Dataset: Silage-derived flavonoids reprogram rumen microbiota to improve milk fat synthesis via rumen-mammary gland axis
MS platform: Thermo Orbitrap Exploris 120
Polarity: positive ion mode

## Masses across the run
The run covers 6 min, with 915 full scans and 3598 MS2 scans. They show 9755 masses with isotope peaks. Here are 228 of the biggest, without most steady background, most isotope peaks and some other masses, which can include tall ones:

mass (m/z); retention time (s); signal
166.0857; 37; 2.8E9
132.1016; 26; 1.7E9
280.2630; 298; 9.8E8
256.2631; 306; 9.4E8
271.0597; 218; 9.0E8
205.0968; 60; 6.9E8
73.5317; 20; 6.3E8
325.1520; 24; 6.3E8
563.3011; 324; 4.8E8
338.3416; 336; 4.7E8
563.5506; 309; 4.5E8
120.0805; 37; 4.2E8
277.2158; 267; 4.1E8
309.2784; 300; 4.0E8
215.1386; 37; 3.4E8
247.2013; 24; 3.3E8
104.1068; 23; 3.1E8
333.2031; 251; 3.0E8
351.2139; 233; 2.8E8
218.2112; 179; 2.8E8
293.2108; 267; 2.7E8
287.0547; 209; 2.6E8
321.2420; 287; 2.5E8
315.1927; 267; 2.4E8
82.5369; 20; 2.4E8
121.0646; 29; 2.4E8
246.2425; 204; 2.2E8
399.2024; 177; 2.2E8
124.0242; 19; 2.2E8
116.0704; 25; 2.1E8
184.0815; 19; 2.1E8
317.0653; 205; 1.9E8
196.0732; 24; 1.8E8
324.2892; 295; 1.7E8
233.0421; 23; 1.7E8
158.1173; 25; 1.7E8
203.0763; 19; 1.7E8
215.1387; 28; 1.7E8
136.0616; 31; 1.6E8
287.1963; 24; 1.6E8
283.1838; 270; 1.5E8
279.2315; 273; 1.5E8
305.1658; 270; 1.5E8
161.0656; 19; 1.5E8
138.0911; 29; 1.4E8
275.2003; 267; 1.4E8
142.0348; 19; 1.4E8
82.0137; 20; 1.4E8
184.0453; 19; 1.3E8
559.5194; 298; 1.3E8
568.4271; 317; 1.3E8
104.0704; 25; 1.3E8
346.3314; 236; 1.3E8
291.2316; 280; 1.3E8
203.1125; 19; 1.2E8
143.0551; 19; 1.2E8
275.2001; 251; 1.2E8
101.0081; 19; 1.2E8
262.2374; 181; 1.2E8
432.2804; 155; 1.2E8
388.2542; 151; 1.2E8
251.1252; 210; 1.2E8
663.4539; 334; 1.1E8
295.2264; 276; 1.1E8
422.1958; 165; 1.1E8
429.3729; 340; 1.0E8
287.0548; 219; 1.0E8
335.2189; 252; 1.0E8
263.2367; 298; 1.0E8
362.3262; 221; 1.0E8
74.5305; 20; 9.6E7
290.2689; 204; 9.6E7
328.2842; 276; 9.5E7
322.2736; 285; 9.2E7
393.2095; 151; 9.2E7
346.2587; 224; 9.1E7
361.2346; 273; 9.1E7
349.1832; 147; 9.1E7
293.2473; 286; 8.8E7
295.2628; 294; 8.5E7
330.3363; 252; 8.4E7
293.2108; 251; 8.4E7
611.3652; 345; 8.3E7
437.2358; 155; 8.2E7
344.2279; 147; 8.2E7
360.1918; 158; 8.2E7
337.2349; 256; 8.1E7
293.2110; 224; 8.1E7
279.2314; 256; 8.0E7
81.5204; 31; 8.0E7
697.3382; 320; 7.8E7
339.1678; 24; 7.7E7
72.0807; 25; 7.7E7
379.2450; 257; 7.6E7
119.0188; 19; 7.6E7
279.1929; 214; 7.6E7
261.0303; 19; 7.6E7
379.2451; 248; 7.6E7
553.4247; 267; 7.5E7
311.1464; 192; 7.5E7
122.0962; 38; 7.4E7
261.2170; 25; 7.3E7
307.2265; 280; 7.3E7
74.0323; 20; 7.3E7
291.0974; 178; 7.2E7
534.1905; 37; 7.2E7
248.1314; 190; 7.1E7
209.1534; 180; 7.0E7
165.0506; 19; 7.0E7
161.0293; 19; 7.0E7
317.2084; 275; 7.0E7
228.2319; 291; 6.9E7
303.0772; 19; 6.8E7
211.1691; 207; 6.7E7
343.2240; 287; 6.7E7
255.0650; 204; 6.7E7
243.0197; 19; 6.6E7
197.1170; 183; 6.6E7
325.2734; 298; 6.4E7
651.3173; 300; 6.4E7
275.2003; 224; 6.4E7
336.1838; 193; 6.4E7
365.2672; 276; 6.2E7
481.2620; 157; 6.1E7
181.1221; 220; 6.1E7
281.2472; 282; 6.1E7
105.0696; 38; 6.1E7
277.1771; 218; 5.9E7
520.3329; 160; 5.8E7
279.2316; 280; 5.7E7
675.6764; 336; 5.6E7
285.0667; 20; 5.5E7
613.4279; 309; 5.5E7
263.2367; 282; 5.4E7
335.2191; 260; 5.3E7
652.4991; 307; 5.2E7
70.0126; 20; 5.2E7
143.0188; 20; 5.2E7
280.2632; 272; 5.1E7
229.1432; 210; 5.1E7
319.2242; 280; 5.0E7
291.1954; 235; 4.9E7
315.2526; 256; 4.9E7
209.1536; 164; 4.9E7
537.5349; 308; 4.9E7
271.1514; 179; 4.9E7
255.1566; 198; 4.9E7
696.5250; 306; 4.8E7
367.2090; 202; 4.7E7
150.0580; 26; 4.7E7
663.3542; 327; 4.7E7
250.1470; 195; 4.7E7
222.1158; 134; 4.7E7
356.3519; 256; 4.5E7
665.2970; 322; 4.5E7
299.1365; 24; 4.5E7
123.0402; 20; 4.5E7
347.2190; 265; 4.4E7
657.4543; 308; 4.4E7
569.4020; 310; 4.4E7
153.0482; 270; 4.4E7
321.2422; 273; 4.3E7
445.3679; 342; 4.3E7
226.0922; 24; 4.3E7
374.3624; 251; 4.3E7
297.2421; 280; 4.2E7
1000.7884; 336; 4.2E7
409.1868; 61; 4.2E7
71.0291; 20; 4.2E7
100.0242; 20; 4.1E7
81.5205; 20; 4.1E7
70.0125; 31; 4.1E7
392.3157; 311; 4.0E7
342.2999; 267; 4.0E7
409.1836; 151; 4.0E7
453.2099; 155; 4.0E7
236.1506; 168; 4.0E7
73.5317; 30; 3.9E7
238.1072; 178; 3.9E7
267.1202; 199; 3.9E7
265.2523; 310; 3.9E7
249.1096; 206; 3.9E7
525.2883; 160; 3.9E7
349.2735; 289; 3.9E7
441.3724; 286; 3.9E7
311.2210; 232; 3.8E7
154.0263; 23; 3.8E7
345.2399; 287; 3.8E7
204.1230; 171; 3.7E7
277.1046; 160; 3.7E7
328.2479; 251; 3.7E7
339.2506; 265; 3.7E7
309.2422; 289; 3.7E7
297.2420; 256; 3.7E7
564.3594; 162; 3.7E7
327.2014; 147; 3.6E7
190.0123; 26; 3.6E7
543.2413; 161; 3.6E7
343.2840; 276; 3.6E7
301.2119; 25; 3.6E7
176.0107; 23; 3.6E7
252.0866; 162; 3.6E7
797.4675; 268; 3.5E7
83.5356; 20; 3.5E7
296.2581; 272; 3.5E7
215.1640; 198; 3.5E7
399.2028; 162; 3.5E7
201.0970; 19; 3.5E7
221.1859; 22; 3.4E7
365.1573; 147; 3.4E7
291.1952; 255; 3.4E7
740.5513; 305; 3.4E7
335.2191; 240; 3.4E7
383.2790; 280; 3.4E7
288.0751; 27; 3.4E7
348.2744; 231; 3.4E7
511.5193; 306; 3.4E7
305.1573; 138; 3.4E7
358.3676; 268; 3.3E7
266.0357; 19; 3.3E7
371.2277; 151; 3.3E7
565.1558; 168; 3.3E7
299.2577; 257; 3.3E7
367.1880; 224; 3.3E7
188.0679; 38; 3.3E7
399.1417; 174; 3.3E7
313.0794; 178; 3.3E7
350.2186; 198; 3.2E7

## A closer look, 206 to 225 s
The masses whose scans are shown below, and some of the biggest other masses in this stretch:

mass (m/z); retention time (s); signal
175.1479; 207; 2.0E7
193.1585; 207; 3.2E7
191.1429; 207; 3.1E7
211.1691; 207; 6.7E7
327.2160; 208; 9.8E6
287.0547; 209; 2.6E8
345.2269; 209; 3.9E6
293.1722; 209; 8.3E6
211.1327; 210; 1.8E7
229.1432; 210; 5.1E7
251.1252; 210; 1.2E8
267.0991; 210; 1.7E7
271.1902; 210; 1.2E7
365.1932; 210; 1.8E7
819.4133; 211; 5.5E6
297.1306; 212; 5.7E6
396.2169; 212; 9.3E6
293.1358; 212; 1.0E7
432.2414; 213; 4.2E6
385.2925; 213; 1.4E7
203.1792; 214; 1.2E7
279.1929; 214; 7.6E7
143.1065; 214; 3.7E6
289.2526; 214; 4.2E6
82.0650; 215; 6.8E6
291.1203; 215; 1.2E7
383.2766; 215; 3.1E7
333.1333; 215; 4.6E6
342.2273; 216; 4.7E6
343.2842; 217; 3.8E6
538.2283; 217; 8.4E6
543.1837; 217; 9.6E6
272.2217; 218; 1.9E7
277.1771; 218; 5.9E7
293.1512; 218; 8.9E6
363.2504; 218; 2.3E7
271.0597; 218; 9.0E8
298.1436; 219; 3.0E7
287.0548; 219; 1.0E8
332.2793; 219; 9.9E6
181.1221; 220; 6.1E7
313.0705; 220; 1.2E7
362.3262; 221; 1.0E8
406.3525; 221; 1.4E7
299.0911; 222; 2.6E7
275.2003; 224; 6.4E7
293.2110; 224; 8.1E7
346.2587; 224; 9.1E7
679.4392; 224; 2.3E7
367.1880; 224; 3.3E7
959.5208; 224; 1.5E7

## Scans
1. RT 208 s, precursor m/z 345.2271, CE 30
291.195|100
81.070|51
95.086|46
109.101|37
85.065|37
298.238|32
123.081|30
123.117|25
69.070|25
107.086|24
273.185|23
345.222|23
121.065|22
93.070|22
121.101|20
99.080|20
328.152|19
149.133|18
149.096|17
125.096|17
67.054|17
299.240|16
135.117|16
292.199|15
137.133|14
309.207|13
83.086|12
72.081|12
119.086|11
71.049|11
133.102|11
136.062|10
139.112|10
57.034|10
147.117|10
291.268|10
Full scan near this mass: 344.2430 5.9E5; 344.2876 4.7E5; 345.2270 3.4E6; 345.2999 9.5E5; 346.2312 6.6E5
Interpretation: Likely formula C18H32O6 ([M+H]+, ion C18H33O6+).
Peaks: m/z 57.034 C3H5O+; m/z 67.054 C5H7+; m/z 69.070 C5H9+; m/z 71.049 C4H7O+; m/z 81.070 C6H9+; m/z 83.086 C6H11+; m/z 85.065 C5H9O+; m/z 93.070 C7H9+; m/z 95.086 C7H11+; m/z 99.080 C6H11O+; m/z 107.086 C8H11+; m/z 109.101 C8H13+; m/z 119.086 C9H11+; m/z 121.065 C8H9O+; m/z 121.101 C9H13+; m/z 123.081 C8H11O+; m/z 123.117 C9H15+; m/z 125.096 C8H13O+; m/z 133.102 C10H13+; m/z 135.117 C10H15+; m/z 137.133 C10H17+; m/z 139.112 C9H15O+; m/z 147.117 C11H15+; m/z 149.096 C10H13O+; m/z 149.133 C11H17+ (loss of C7H16O6); m/z 273.185 C18H25O2+; m/z 291.195 C18H27O3+ (loss of 3 H2O); m/z 309.207 C18H29O4+ (loss of 2 H2O)

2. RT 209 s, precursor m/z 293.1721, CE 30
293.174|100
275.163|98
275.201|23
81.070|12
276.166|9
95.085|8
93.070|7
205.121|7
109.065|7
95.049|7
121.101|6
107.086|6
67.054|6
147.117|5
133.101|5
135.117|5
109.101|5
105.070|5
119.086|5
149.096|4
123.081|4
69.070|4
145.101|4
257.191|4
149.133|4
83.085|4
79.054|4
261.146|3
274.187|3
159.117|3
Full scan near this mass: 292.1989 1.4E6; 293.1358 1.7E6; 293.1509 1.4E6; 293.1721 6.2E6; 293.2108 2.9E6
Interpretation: Likely formula C15H26O4 ([M+Na]+, ion C15H26NaO4+).
Peaks: m/z 67.054 C5H7+; m/z 69.070 C5H9+; m/z 81.070 C6H9+; m/z 93.070 C7H9+; m/z 95.049 C6H7O+ (loss of C9H19NaO3); m/z 95.085 C7H11+ (loss of C8H15NaO4); m/z 105.070 C8H9+; m/z 107.086 C8H11+ (loss of C7H15NaO4); m/z 109.065 C7H9O+ (loss of C8H17NaO3); m/z 109.101 C8H13+ (loss of C7H13NaO4); m/z 119.086 C9H11+; m/z 121.101 C9H13+ (loss of C6H13NaO4); m/z 123.081 C8H11O+ (loss of C7H15NaO3); m/z 133.101 C10H13+; m/z 135.117 C10H15+ (loss of C5H11NaO4); m/z 147.117 C11H15+; m/z 149.096 C10H13O+; m/z 205.121 C11H18NaO2+ (loss of C4H8O2); m/z 275.163 C15H24NaO3+ (loss of H2O); m/z 293.174 C15H26NaO4+ precursor

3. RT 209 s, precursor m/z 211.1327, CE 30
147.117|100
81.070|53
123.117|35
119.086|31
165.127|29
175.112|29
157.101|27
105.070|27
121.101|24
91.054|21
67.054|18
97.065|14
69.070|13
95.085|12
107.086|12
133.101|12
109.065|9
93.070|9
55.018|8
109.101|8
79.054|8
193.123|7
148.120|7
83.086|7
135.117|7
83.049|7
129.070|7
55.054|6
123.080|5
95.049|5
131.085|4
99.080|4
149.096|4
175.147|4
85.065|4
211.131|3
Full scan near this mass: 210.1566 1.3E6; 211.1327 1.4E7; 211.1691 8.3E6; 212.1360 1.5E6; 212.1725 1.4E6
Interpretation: Ion formula C12H19O3+; adduct and structure open.
Peaks: m/z 55.018 C3H3O+ (loss of C9H16O2); m/z 55.054 C4H7+ (loss of C8H12O3); m/z 67.054 C5H7+ (loss of C7H12O3); m/z 69.070 C5H9+ (loss of C7H10O3); m/z 79.054 C6H7+ (loss of C6H12O3); m/z 81.070 C6H9+ (loss of C6H10O3); m/z 83.049 C5H7O+ (loss of C7H12O2); m/z 83.086 C6H11+ (loss of C6H8O3); m/z 91.054 C7H7+ (loss of C5H12O3); m/z 93.070 C7H9+ (loss of C5H10O3); m/z 95.049 C6H7O+ (loss of C6H12O2); m/z 95.085 C7H11+ (loss of C5H8O3); m/z 97.065 C6H9O+ (loss of C6H10O2); m/z 99.080 C6H11O+ (loss of C6H8O2); m/z 105.070 C8H9+ (loss of C4H10O3); m/z 107.086 C8H11+ (loss of C4H8O3); m/z 109.065 C7H9O+ (loss of C5H10O2); m/z 109.101 C8H13+ (loss of C4H6O3); m/z 119.086 C9H11+ (loss of C3H8O3); m/z 121.101 C9H13+ (loss of C3H6O3); m/z 123.080 C8H11O+ (loss of C4H8O2); m/z 123.117 C9H15+ (loss of C3H4O3); m/z 129.070 C10H9+; m/z 131.085 C10H11+; m/z 133.101 C10H13+ (loss of C2H6O3); m/z 135.117 C10H15+ (loss of C2H4O3); m/z 147.117 C11H15+ (loss of CH2O2 + H2O); m/z 149.096 C10H13O+ (loss of C2H6O2); m/z 157.101 C12H13+ (loss of 3 H2O); m/z 165.127 C11H17O+ (loss of CH2O2); m/z 175.112 C12H15O+ (loss of 2 H2O); m/z 193.123 C12H17O2+ (loss of H2O); m/z 211.131 C12H19O3+ precursor

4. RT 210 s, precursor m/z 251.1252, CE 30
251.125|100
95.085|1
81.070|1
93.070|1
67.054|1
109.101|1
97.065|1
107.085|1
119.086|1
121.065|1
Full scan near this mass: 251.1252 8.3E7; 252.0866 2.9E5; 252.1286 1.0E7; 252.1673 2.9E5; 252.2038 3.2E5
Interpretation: Probably FA 12:2;O2, C12H20O4, as [M+Na]+. Another ion of the same compound would help confirm this.
Peaks: m/z 67.054 C5H7+ (loss of C7H13NaO4); m/z 81.070 C6H9+ (loss of C6H11NaO4); m/z 93.070 C7H9+ (loss of C5H11NaO4); m/z 95.085 C7H11+ (loss of C5H9NaO4); m/z 97.065 C6H9O+ (loss of C6H11NaO3); m/z 107.085 C8H11+ (loss of C4H9NaO4); m/z 109.101 C8H13+ (loss of C4H7NaO4); m/z 119.086 C9H11+; m/z 121.065 C8H9O+; m/z 251.125 C12H20NaO4+ precursor

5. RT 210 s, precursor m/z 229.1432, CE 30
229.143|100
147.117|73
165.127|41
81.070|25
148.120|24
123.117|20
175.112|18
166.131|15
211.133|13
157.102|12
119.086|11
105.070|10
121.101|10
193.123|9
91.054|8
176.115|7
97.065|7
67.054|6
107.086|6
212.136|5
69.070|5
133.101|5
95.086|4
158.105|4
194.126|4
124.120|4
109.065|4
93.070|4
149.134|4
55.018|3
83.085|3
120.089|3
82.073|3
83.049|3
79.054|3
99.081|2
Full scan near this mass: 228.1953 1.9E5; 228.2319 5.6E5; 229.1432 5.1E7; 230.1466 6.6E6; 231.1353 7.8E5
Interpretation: Appears at about the same time as scan 4, and the two masses fit one molecule, C12H20O4, as [M+Na]+ there and [M+H]+ here. That would make the ion C12H21O4+.
Peaks: m/z 55.018 C3H3O+ (loss of C9H18O3); m/z 67.054 C5H7+ (loss of C7H14O4); m/z 69.070 C5H9+ (loss of C7H12O4); m/z 81.070 C6H9+ (loss of C6H12O4); m/z 91.054 C7H7+; m/z 93.070 C7H9+ (loss of C5H12O4); m/z 95.086 C7H11+ (loss of C5H10O4); m/z 97.065 C6H9O+ (loss of C6H12O3); m/z 105.070 C8H9+; m/z 107.086 C8H11+ (loss of C4H10O4); m/z 109.065 C7H9O+ (loss of C5H12O3); m/z 119.086 C9H11+; m/z 121.101 C9H13+ (loss of C3H8O4); m/z 123.117 C9H15+ (loss of C3H6O4); m/z 133.101 C10H13+; m/z 147.117 C11H15+; m/z 157.102 C12H13+; m/z 165.127 C11H17O+ (loss of CH2O2 + H2O); m/z 175.112 C12H15O+ (loss of 3 H2O); m/z 193.123 C12H17O2+ (loss of 2 H2O); m/z 211.133 C12H19O3+ (loss of H2O); m/z 229.143 C12H21O4+ precursor

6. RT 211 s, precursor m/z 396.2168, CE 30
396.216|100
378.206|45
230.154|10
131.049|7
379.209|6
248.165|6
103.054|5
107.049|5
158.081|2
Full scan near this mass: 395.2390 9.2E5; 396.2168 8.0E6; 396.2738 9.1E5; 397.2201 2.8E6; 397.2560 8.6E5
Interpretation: Ion formula probably C24H30NO4+.
Peaks: m/z 103.054 C8H7+; m/z 107.049 C7H7O+; m/z 131.049 C9H7O+; m/z 158.081 C7H12NO3+; m/z 230.154 C15H20NO+ (loss of C9H10O3); m/z 248.165 C15H22NO2+ (loss of C9H8O2); m/z 378.206 C24H28NO3+ (loss of H2O); m/z 396.216 C24H30NO4+ precursor

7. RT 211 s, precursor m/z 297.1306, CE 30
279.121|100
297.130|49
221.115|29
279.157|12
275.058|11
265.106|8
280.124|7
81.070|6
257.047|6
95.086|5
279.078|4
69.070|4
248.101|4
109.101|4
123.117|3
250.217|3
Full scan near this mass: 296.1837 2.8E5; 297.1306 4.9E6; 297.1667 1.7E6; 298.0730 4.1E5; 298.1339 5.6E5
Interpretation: Likely formula C13H22O6 ([M+Na]+, ion C13H22NaO6+).
Peaks: m/z 69.070 C5H9+; m/z 81.070 C6H9+; m/z 95.086 C7H11+; m/z 221.115 C11H18NaO3+ (loss of C2H4O3); m/z 265.106 C12H18NaO5+ (loss of CH4O); m/z 279.121 C13H20NaO5+ (loss of H2O); m/z 297.130 C13H22NaO6+ precursor

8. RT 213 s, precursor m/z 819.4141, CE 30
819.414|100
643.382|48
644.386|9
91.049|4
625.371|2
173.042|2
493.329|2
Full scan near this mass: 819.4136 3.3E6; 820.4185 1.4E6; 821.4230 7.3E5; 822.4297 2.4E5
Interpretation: Likely formula C41H64O15 ([M+Na]+, ion C41H64NaO15+).
Peaks: m/z 643.382 C35H56NaO9+ (loss of C6H8O6); m/z 819.414 C41H64NaO15+ precursor

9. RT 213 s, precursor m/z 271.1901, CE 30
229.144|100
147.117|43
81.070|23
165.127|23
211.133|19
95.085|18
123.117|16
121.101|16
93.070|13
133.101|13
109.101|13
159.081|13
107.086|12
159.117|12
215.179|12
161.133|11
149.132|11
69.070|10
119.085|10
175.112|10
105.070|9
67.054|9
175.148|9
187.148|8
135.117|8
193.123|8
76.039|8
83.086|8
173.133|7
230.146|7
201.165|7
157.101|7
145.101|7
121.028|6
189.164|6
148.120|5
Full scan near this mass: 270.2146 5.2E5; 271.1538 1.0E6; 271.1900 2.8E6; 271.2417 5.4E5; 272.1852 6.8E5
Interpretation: Elutes with scan 2, and the two masses fit one molecule, C15H26O4, as [M+Na]+ there and [M+H]+ here. So this ion is probably C15H27O4+.
Peaks: m/z 67.054 C5H7+; m/z 69.070 C5H9+; m/z 81.070 C6H9+ (loss of C9H18O4); m/z 83.086 C6H11+ (loss of C9H16O4); m/z 93.070 C7H9+ (loss of C8H18O4); m/z 95.085 C7H11+ (loss of C8H16O4); m/z 105.070 C8H9+; m/z 107.086 C8H11+ (loss of C7H16O4); m/z 109.101 C8H13+ (loss of C7H14O4); m/z 119.085 C9H11+; m/z 121.028 C7H5O2+; m/z 121.101 C9H13+ (loss of C6H14O4); m/z 123.117 C9H15+ (loss of C6H12O4); m/z 133.101 C10H13+; m/z 135.117 C10H15+ (loss of C5H12O4); m/z 145.101 C11H13+; m/z 147.117 C11H15+; m/z 149.132 C11H17+ (loss of C4H10O4); m/z 157.101 C12H13+; m/z 159.117 C12H15+; m/z 161.133 C12H17+; m/z 165.127 C11H17O+ (loss of C4H10O3); m/z 173.133 C13H17+; m/z 175.112 C12H15O+; m/z 175.148 C13H19+; m/z 187.148 C14H19+; m/z 189.164 C14H21+; m/z 193.123 C12H17O2+; m/z 211.133 C12H19O3+ (loss of C3H8O); m/z 229.144 C12H21O4+ (loss of C3H6)

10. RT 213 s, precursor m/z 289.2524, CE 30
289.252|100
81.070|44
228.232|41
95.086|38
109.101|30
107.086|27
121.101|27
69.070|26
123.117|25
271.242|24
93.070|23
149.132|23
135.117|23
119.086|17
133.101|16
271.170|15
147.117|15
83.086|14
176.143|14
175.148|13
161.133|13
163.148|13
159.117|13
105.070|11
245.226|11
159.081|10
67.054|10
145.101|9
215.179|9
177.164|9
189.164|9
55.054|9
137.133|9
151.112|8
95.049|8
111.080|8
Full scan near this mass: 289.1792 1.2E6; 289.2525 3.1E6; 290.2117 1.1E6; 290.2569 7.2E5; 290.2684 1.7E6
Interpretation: Ion formula C20H33O+; adduct and structure open.
Peaks: m/z 55.054 C4H7+; m/z 67.054 C5H7+; m/z 69.070 C5H9+; m/z 81.070 C6H9+; m/z 83.086 C6H11+; m/z 93.070 C7H9+ (loss of C13H24O); m/z 95.049 C6H7O+ (loss of C14H26); m/z 95.086 C7H11+ (loss of C13H22O); m/z 105.070 C8H9+ (loss of C12H24O); m/z 107.086 C8H11+ (loss of C12H22O); m/z 109.101 C8H13+ (loss of C12H20O); m/z 111.080 C7H11O+ (loss of C13H22); m/z 119.086 C9H11+ (loss of C11H22O); m/z 121.101 C9H13+ (loss of C11H20O); m/z 123.117 C9H15+ (loss of C11H18O); m/z 133.101 C10H13+ (loss of C10H20O); m/z 135.117 C10H15+ (loss of C10H18O); m/z 137.133 C10H17+ (loss of C10H16O); m/z 145.101 C11H13+ (loss of C9H20O); m/z 147.117 C11H15+ (loss of C9H18O); m/z 149.132 C11H17+ (loss of C9H16O); m/z 151.112 C10H15O+ (loss of C10H18); m/z 159.117 C12H15+ (loss of C8H18O); m/z 161.133 C12H17+ (loss of C8H16O); m/z 163.148 C12H19+ (loss of C8H14O); m/z 175.148 C13H19+ (loss of C7H14O); m/z 177.164 C13H21+ (loss of C7H12O); m/z 189.164 C14H21+ (loss of C6H12O); m/z 215.179 C16H23+ (loss of C4H10O); m/z 245.226 C18H29+ (loss of C2H4O); m/z 271.242 C20H31+ (loss of H2O); m/z 289.252 C20H33O+ precursor

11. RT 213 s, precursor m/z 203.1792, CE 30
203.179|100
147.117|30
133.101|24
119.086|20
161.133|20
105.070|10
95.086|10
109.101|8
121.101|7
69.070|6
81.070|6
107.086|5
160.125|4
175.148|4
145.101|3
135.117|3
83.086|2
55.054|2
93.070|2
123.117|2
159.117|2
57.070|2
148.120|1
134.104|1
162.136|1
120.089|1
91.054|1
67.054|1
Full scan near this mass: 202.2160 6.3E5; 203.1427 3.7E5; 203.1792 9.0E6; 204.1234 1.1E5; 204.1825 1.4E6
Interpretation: Ion formula C15H23+; adduct and structure open.
Peaks: m/z 55.054 C4H7+ (loss of C11H16); m/z 57.070 C4H9+ (loss of C11H14); m/z 69.070 C5H9+ (loss of C10H14); m/z 81.070 C6H9+ (loss of C9H14); m/z 83.086 C6H11+ (loss of C9H12); m/z 93.070 C7H9+ (loss of C8H14); m/z 95.086 C7H11+ (loss of C8H12); m/z 105.070 C8H9+ (loss of C7H14); m/z 107.086 C8H11+ (loss of C7H12); m/z 109.101 C8H13+ (loss of C7H10); m/z 119.086 C9H11+ (loss of C6H12); m/z 121.101 C9H13+ (loss of C6H10); m/z 123.117 C9H15+ (loss of C6H8); m/z 133.101 C10H13+ (loss of C5H10); m/z 135.117 C10H15+ (loss of C5H8); m/z 145.101 C11H13+ (loss of C4H10); m/z 147.117 C11H15+ (loss of C4H8); m/z 159.117 C12H15+ (loss of C3H8); m/z 160.125 C12H16+•; m/z 161.133 C12H17+ (loss of C3H6); m/z 175.148 C13H19+ (loss of C2H4); m/z 203.179 C15H23+ precursor

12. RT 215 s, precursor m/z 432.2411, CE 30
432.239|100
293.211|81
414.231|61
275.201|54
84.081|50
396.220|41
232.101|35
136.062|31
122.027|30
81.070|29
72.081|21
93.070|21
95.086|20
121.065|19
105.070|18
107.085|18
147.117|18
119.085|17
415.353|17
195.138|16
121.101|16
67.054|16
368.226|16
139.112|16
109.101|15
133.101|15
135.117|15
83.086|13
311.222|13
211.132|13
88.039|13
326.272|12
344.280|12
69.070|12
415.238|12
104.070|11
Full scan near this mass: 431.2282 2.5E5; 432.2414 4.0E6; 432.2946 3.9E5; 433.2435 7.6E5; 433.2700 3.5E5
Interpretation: Ion formula probably C21H38NO6S+. Another ion of the same compound would help confirm this.
Peaks: m/z 67.054 C5H7+; m/z 69.070 C5H9+; m/z 72.081 C4H10N+; m/z 81.070 C6H9+; m/z 83.086 C6H11+; m/z 84.081 C5H10N+; m/z 88.039 C3H6NO2+; m/z 93.070 C7H9+; m/z 95.086 C7H11+; m/z 104.070 C4H10NO2+; m/z 105.070 C8H9+; m/z 107.085 C8H11+; m/z 109.101 C8H13+; m/z 119.085 C9H11+; m/z 121.065 C8H9O+; m/z 121.101 C9H13+; m/z 122.027 C3H8NO2S+; m/z 133.101 C10H13+; m/z 135.117 C10H15+; m/z 139.112 C9H15O+; m/z 147.117 C11H15+; m/z 195.138 C12H19O2+; m/z 211.132 C12H19O3+; m/z 232.101 C10H18NO3S+; m/z 275.201 C18H27O2+; m/z 293.211 C18H29O3+ (loss of C3H9NO3S); m/z 311.222 C18H31O4+ (loss of C3H7NO2S); m/z 344.280 C19H38NO4+ (loss of C2O2S); m/z 368.226 C20H34NO3S+ (loss of CH2O2 + H2O); m/z 396.220 C21H34NO4S+ (loss of 2 H2O); m/z 414.231 C21H36NO5S+ (loss of H2O); m/z 415.238 C21H37NO5S+•; m/z 432.239 C21H38NO6S+ precursor

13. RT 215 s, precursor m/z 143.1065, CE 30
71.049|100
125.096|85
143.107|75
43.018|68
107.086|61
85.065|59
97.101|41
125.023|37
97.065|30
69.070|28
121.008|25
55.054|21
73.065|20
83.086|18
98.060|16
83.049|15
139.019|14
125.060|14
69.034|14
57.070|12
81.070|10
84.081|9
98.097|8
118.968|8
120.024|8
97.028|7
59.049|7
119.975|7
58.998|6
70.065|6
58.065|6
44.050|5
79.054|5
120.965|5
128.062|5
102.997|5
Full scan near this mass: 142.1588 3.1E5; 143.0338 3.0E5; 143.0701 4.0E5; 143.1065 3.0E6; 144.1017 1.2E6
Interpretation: Ion formula C8H15O2+; adduct and structure open.
Peaks: m/z 43.018 C2H3O+ (loss of C6H12O); m/z 55.054 C4H7+ (loss of C4H8O2); m/z 57.070 C4H9+ (loss of C4H6O2); m/z 59.049 C3H7O+ (loss of C5H8O); m/z 69.034 C4H5O+ (loss of C4H10O); m/z 69.070 C5H9+ (loss of C3H6O2); m/z 71.049 C4H7O+ (loss of C4H8O); m/z 73.065 C4H9O+ (loss of C4H6O); m/z 79.054 C6H7+; m/z 81.070 C6H9+ (loss of C2H6O2); m/z 83.049 C5H7O+ (loss of C3H8O); m/z 83.086 C6H11+ (loss of C2H4O2); m/z 85.065 C5H9O+ (loss of C3H6O); m/z 97.065 C6H9O+ (loss of C2H6O); m/z 97.101 C7H13+ (loss of CH2O2); m/z 107.086 C8H11+ (loss of 2 H2O); m/z 125.096 C8H13O+ (loss of H2O); m/z 143.107 C8H15O2+ precursor

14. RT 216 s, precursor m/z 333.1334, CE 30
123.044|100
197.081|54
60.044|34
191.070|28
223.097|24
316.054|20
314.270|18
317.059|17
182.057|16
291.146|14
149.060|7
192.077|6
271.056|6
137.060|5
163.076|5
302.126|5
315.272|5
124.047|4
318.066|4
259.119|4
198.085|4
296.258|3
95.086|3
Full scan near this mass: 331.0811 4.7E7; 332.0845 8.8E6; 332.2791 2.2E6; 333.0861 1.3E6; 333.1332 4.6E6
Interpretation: Likely formula C18H20O6 ([M+H]+, ion C18H21O6+). Class: Isoflavonoids.
Peaks: m/z 123.044 C7H7O2+; m/z 137.060 C8H9O2+ (loss of C10H12O4); m/z 149.060 C9H9O2+ (loss of C9H12O4); m/z 163.076 C10H11O2+ (loss of C8H10O4); m/z 182.057 C9H10O4+•; m/z 191.070 C11H11O3+ (loss of C7H10O3); m/z 197.081 C10H13O4+ (loss of C8H8O2); m/z 223.097 C12H15O4+ (loss of C6H6O2)
Candidates for C18H20O6 [M+H]+, with the chance of each: 5'-Hydroxy-3'-methoxysativan, COc1c(O)cc(C2COc3cc(O)ccc3C2)c(OC)c1OC: 0.09; Lonchocarpan, COc1cc(O)c(OC)c(OC)c1C1COc2cc(O)ccc2C1: 0.08; COc1cc(C2COc3cc(O)ccc3C2)c(O)c(OC)c1OC: 0.06; COc1cc(O)c(C2COc3cc(O)ccc3C2)c(OC)c1OC (in silico): 0.04; other: 0.73

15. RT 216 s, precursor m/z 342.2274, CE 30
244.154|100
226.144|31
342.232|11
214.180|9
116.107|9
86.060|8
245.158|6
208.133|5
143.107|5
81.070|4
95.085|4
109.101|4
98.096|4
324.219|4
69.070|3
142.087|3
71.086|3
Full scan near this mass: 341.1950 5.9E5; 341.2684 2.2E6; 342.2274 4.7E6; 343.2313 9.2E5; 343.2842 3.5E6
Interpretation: Ion formula probably C18H32NO5+.
Peaks: m/z 81.070 C6H9+; m/z 86.060 C4H8NO+; m/z 116.107 C6H14NO+; m/z 143.107 C8H15O2+ (loss of C10H17NO3); m/z 208.133 C12H18NO2+ (loss of C6H14O3); m/z 214.180 C12H24NO2+ (loss of C6H8O3); m/z 226.144 C12H20NO3+ (loss of C6H12O2); m/z 244.154 C12H22NO4+ (loss of C6H10O)

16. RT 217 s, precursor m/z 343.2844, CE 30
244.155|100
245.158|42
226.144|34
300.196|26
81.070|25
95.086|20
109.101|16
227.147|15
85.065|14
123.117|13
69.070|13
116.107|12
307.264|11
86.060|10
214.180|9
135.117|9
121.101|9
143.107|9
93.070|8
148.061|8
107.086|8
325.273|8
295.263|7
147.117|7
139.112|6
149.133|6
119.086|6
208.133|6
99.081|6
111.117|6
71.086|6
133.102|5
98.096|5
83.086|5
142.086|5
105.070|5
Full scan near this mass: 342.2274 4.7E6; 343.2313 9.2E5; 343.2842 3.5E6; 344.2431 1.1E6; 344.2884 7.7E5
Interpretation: Ion formula probably C20H39O4+. Much of the strong signal is not assigned to this ion.

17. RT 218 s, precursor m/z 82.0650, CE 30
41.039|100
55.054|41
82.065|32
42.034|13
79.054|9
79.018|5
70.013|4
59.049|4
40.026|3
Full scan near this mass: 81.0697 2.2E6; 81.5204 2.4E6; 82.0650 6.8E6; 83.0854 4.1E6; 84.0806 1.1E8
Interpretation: Ion formula C5H8N+; adduct and structure open.
Peaks: m/z 41.039 C3H5+ (loss of C2H3N); m/z 42.034 C2H4N+ (loss of C3H4); m/z 55.054 C4H7+ (loss of HCN); m/z 82.065 C5H8N+ precursor

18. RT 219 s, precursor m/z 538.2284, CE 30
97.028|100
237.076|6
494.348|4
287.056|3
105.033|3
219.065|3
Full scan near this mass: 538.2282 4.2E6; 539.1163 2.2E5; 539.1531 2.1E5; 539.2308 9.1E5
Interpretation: Likely formula C26H32O11 ([M+NH4]+, ion C26H36NO11+). Class: Organooxygen compounds.
Peaks: m/z 97.028 C5H5O2+; m/z 237.076 C12H13O5+
Candidates for C26H32O11 [M+NH4]+, with the chance of each: O=C(OCC1(O)COC(OC2C(OCCc3ccccc3)OC(CO)C(O)C2O)C1O)c1ccccc1 (in silico): 0.07; O=C(OCC1(O)COC(OCC2OC(OCCc3ccccc3)C(O)C(O)C2O)C1O)c1ccccc1 (in silico): 0.04; other: 0.89

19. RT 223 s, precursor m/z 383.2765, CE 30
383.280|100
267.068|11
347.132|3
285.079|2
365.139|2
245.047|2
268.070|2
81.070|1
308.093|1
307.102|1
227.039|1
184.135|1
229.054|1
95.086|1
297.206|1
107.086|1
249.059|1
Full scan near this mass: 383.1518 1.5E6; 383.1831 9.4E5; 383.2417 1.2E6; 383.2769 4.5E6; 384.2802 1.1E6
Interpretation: By mass alone: 95.086 C7H11+, 81.070 C6H9+.

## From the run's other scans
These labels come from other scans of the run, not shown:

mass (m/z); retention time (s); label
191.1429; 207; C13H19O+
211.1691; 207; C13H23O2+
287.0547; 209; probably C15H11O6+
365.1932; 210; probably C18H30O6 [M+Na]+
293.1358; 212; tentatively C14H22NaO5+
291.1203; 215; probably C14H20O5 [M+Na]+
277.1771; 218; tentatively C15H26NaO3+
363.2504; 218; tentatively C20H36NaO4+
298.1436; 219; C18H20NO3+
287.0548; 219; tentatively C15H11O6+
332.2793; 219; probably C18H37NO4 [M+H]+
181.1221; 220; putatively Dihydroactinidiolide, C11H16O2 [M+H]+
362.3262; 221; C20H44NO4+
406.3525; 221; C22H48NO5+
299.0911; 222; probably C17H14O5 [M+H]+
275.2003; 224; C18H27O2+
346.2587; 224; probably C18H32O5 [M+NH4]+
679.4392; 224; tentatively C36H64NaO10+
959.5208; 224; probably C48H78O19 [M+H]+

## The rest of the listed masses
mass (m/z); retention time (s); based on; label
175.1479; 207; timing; probably [M+H-2H2O]+ of the molecule that gives 211.1691 (C13H22O2)
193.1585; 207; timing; probably [M+H-H2O]+ of the molecule that gives 211.1691 (C13H22O2)
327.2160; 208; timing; probably [M+H-H2O]+ of the molecule that gives 345.2269 (C18H32O6)
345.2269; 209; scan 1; probably C18H32O6 [M+H]+
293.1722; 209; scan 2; probably C15H26O4 [M+Na]+
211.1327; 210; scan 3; C12H19O3+
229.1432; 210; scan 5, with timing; probably [M+H]+ of the molecule that gives 251.1252 (likely FA 12:2;O2)
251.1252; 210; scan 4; likely FA 12:2;O2, C12H20O4 [M+Na]+
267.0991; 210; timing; probably [M+K]+ of the molecule that gives 251.1252 (likely FA 12:2;O2)
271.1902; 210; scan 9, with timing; probably [M+H]+ of the molecule that gives 293.1722 (C15H26O4)
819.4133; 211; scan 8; probably C41H64O15 [M+Na]+
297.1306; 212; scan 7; probably C13H22O6 [M+Na]+
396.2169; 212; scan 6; tentatively C24H30NO4+
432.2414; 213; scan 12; tentatively C21H38NO6S+
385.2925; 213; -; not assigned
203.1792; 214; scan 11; C15H23+
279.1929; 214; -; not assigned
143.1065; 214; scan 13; C8H15O2+
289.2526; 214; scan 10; C20H33O+
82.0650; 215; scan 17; C5H8N+
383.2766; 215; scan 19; not assigned
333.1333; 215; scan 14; probably C18H20O6 [M+H]+
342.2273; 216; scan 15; tentatively C18H32NO5+
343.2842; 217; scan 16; tentatively C20H39O4+ (the spectrum may be mixed)
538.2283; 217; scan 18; probably C26H32O11 [M+NH4]+
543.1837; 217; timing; probably [M+Na]+ of the molecule that gives 538.2283 (C26H32O11)
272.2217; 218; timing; probably [M+NH4]+ of the molecule that gives 277.1771 (tentatively C15H26O3)
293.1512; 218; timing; probably [M+K]+ of the molecule that gives 277.1771 (tentatively C15H26O3)
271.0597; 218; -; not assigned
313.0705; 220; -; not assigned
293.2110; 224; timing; probably [M+H-2H2O]+ of the molecule that gives 346.2587 (C18H32O5)
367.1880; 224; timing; probably [M+K]+ of the molecule that gives 346.2587 (C18H32O5)

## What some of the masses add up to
- At 207 s, 3 masses probably come from one molecule, C13H22O2: 211.1691 [M+H]+, 193.1585 [M+H-H2O]+ and 175.1479 [M+H-2H2O]+.
- At 209 s, 2 masses probably come from one molecule, C18H32O6: 345.2269 [M+H]+ and 327.2160 [M+H-H2O]+.
- At 209 s, 2 masses probably come from one molecule, C15H26O4: 293.1722 [M+Na]+ and 271.1902 [M+H]+.
- At 210 s, 3 masses probably come from one molecule, likely FA 12:2;O2 (C12H20O4): 251.1252 [M+Na]+, 229.1432 [M+H]+ and 267.0991 [M+K]+.
- At 217 s, 2 masses probably come from one molecule, C26H32O11: 538.2283 [M+NH4]+ and 543.1837 [M+Na]+.
- At 218 s, 3 masses probably come from one molecule, C15H26O3: 277.1771 [M+Na]+, 272.2217 [M+NH4]+ and 293.1512 [M+K]+.
- At 224 s, 3 masses probably come from one molecule, C18H32O5: 346.2587 [M+NH4]+, 367.1880 [M+K]+ and 293.2110 [M+H-2H2O]+.